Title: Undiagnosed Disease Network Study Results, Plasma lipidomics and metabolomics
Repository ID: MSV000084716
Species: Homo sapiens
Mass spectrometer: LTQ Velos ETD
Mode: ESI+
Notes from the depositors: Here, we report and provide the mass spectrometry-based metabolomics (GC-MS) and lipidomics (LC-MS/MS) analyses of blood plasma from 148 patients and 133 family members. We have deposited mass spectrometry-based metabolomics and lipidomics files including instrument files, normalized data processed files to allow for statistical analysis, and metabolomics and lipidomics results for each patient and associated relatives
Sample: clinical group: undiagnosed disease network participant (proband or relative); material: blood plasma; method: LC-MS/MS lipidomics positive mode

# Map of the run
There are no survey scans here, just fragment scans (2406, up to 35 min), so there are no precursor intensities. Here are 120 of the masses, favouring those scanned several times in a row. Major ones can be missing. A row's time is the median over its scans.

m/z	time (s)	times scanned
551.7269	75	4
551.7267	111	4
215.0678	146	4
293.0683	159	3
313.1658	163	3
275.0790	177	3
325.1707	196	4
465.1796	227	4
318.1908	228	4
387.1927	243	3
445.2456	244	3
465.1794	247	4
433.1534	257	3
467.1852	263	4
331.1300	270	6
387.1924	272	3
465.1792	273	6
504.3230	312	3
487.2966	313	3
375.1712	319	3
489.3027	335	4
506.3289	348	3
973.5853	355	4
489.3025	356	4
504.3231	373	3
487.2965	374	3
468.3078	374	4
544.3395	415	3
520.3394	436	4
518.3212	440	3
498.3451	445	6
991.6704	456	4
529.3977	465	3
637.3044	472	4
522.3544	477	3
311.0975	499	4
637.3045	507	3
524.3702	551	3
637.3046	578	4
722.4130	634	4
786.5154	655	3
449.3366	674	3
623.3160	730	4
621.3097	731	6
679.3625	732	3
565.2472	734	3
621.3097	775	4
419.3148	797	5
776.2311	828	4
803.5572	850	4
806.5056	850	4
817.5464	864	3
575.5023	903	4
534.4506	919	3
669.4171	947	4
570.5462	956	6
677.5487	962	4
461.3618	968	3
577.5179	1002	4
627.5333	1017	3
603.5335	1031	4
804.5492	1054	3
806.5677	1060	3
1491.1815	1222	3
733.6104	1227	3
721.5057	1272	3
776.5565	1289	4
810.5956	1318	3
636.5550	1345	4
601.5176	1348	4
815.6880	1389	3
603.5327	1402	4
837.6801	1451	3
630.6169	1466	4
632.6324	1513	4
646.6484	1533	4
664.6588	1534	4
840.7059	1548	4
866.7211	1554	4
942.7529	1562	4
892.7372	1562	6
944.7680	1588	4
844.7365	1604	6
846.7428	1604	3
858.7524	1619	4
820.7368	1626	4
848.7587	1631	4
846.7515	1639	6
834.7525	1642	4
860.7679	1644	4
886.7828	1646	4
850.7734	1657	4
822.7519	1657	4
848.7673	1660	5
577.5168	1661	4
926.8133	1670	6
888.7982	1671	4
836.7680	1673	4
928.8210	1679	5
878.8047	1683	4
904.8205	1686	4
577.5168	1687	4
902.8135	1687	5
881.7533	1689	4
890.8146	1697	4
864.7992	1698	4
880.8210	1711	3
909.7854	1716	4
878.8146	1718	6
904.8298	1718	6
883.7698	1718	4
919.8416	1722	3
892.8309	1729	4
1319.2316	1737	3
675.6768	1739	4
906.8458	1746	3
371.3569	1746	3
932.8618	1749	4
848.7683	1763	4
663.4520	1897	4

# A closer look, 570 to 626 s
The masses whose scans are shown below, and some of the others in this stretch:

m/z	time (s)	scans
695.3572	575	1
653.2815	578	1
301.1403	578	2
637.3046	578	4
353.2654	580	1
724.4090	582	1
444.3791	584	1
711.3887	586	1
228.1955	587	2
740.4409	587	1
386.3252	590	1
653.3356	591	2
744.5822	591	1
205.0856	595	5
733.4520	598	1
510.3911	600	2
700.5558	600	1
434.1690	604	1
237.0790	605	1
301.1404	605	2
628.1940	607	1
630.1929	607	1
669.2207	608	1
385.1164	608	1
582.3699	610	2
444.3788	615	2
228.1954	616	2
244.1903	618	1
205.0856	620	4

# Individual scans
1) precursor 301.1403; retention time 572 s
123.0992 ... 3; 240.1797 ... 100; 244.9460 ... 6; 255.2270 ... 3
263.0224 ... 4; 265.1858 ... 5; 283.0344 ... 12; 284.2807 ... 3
The ion is C16H22NaO4+. Another ion of the same compound would help confirm this.

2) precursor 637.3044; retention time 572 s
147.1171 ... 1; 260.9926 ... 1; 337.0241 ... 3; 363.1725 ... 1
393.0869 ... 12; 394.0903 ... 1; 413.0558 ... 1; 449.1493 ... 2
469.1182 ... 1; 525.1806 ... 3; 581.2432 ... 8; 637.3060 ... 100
Neutral losses: C4H8 to 581.2432. Fragments with one fitting formula: 147.1171 C11H15+.

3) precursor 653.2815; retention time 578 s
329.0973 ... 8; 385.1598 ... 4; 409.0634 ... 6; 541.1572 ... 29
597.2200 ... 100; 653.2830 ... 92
Ranked ion formulas (unconfirmed): C29H49O14S+, score 0.35. Neutral losses: C4H8 to 597.2200.

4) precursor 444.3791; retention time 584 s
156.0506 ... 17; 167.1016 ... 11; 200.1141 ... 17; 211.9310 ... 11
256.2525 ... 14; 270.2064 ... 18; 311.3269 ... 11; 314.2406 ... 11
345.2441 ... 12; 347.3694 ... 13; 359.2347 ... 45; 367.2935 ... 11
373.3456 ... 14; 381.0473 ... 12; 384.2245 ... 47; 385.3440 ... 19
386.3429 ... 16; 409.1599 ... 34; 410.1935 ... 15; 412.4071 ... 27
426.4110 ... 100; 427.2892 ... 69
Reads as siloxane background ion. A better scan would help confirm this.

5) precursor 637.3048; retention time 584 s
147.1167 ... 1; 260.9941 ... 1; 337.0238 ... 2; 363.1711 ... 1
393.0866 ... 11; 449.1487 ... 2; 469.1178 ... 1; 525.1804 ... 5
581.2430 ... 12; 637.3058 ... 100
Tentatively CC(C)(C)c1ccc(OP2(=O)OCC3(CO2)COP(=O)(Oc2ccc(C(C)(C)C)cc2C(C)(C)C)OC3)c(C(C)(C)C)c1 (C33H50O8P2, [M+H]+). A better scan would help confirm this.
Peak formulas, by exact mass: 637.3058: C33H51O8P2+ precursor | 581.2430: C29H43O8P2+ (C4H8 lost) | 525.1804: C25H35O8P2+ (C8H16 lost) | 469.1178: C21H27O8P2+ (C12H24 lost) | 449.1487: C19H31O8P2+ (C14H20 lost) | 393.0866: C15H23O8P2+ | 363.1711: C20H28O4P+ | 337.0238: C11H15O8P2+ | 147.1167: C11H15+
Possible structures for C33H50O8P2 [M+H]+ (probability): CC(C)(C)c1ccc(OP2(=O)OCC3(CO2)COP(=O)(Oc2ccc(C(C)(C)C)cc2C(C)(C)C)OC3)c(C(C)(C)C)c1 (0.58) | other (0.42)

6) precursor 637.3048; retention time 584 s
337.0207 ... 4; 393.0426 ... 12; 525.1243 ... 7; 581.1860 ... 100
Ion formula probably C33H51O8P2+. A better scan would help confirm this. Some main peaks are unassigned, so the spectrum may be mixed.

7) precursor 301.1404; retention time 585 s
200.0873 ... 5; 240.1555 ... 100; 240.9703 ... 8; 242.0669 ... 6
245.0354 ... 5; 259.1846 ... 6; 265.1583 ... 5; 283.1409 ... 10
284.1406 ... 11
The ion is C16H22NaO4+. Another ion of the same compound would help confirm this.

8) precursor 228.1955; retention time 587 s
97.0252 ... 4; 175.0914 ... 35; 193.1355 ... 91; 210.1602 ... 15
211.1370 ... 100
Ion formula probably C13H26NO2+. A better scan would help confirm this. Some main peaks are unassigned, so the spectrum may be mixed.

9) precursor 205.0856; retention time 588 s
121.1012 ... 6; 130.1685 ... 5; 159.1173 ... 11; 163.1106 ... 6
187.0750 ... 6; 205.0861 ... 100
Ion formula probably C12H13O3+.

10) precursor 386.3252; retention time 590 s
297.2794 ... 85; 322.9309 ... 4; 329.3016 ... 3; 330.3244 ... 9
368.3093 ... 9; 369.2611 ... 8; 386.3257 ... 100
Ion formula probably C22H44NO4+.
Peak formulas, by exact mass: 386.3257: C22H44NO4+ precursor | 297.2794: C19H37O2+ (C3H7NO2 lost)

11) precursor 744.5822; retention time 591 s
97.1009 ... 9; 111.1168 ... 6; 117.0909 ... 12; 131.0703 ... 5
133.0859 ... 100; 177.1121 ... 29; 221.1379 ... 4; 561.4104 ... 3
Tentatively CCCCCCCCCCCCCCCCOCCOCCOCCOCCOCCOCCOCCOCCOCCOCCOCCO or a related isomer (C38H78O12, [M+NH4]+). Class: Organooxygen compounds.
Peak formulas, by exact mass: 177.1121: C8H17O4+ | 133.0859: C6H13O3+ | 131.0703: C6H11O3+ | 117.0909: C6H13O2+ | 111.1168: C8H15+ | 97.1009: C7H13+

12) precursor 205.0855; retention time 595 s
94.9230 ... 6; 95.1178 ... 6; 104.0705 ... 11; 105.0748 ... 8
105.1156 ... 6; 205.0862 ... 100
Ion formula probably C12H13O3+. A better scan would help confirm this.

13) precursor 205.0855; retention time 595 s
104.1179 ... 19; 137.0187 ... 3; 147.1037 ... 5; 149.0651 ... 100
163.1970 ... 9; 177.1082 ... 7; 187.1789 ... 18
Ion formula probably C12H13O3+. A better scan would help confirm this. Some main peaks are unassigned, so the spectrum may be mixed.

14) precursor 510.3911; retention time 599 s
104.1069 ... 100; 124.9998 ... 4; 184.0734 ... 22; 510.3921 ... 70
Likely the lipid LPC O-18:0 (C26H56NO6P, [M+H]+).
Peak formulas, by exact mass: 510.3921: C26H57NO6P+ precursor | 184.0734: C5H15NO4P+ | 104.1069: C5H14NO+

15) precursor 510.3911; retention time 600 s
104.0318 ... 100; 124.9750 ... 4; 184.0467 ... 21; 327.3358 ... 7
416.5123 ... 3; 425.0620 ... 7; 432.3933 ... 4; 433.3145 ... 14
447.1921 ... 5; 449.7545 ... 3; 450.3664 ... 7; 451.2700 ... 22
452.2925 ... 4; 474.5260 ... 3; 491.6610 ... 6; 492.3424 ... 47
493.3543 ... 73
Ion formula probably C26H57NO6P+. A better scan would help confirm this. Some main peaks are unassigned, so the spectrum may be mixed.

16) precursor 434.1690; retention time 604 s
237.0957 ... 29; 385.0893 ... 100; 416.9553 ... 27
Ion formula probably C22H26F2N3O2S+. A better scan would help confirm this. Some main peaks are unassigned, so the spectrum may be mixed.

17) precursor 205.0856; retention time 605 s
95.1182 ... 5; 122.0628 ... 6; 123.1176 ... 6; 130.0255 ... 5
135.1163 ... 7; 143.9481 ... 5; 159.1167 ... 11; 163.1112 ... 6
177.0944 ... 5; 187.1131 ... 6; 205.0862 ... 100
Ion formula probably C12H13O3+. A better scan would help confirm this.

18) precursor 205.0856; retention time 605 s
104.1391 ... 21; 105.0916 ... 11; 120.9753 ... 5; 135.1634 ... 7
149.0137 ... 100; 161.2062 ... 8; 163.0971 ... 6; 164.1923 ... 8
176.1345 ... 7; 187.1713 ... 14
Ion formula probably C12H13O3+. A better scan would help confirm this. Some main peaks are unassigned, so the spectrum may be mixed.

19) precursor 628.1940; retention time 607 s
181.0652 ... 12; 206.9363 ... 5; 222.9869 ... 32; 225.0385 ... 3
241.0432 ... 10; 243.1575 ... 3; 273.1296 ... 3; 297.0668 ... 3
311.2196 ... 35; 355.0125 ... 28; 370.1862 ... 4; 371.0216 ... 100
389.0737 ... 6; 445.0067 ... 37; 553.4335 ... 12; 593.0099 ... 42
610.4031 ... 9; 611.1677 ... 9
Reads as siloxane background ion. A better scan would help confirm this.

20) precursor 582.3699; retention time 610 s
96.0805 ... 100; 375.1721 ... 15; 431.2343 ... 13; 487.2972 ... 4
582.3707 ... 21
Ranked ion formulas (unconfirmed): C35H53NO4P+, score 0.12. Fragments with one fitting formula: 96.0805 C6H10N+.

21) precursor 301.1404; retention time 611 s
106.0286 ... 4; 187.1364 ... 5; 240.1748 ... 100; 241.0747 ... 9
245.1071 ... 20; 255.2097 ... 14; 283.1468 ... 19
Ion formula probably C16H22NaO4+. A better scan would help confirm this.

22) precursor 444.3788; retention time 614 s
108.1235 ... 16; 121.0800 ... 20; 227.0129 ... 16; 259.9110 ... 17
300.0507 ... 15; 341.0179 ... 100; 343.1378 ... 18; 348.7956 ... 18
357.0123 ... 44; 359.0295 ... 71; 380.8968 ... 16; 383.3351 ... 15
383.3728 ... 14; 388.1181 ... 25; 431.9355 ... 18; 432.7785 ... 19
Reads as siloxane background ion. A better scan would help confirm this.

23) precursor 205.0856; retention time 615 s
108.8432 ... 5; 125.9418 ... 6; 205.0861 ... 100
Ion formula probably C12H13O3+. A better scan would help confirm this.

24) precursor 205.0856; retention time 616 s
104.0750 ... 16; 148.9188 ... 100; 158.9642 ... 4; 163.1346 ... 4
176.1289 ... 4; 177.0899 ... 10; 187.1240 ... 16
Ion formula probably C12H13O3+. A better scan would help confirm this. Some main peaks are unassigned, so the spectrum may be mixed.

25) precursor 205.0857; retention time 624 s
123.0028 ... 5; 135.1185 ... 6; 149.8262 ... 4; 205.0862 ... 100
Ion formula probably C12H13O3+. A better scan would help confirm this.

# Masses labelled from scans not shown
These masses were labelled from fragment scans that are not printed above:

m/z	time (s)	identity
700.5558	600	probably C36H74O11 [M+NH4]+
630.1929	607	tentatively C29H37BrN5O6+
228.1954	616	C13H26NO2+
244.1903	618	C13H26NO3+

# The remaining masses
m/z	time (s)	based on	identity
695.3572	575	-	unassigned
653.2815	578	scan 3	unassigned
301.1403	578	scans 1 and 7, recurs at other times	probably C16H22NaO4+ (perhaps background, or a peak's tail)
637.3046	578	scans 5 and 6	tentatively CC(C)(C)c1ccc(OP2(=O)OCC3(CO2)COP(=O)(Oc2ccc(C(C)(C)C)cc2C(C)(C)C)OC3)c(C(C)(C)C)c1, C33H50O8P2 [M+H]+, usually a lab contaminant
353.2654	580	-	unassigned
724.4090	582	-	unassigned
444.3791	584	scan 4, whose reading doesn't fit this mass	unassigned
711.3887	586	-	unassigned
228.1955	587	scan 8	tentatively C13H26NO2+ (the spectrum may be mixed)
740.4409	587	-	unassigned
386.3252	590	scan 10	tentatively C22H44NO4+
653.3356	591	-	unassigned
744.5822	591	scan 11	tentatively CCCCCCCCCCCCCCCCOCCOCCOCCOCCOCCOCCOCCOCCOCCOCCOCCO or an isomer, C38H78O12 [M+NH4]+, usually a lab contaminant
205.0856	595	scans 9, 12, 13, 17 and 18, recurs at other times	tentatively C12H13O3+ (perhaps background, or a peak's tail)
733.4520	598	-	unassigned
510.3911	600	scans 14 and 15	likely LPC O-18:0, C26H56NO6P [M+H]+
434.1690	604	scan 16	tentatively C22H26F2N3O2S+ (the spectrum may be mixed)
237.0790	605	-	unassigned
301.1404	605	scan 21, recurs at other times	tentatively C16H22NaO4+ (perhaps background, or a peak's tail)
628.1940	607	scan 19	probably a siloxane background ion
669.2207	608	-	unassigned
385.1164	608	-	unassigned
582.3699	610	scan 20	unassigned
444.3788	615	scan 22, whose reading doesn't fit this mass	unassigned
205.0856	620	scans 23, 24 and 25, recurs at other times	tentatively C12H13O3+ (perhaps background, or a peak's tail)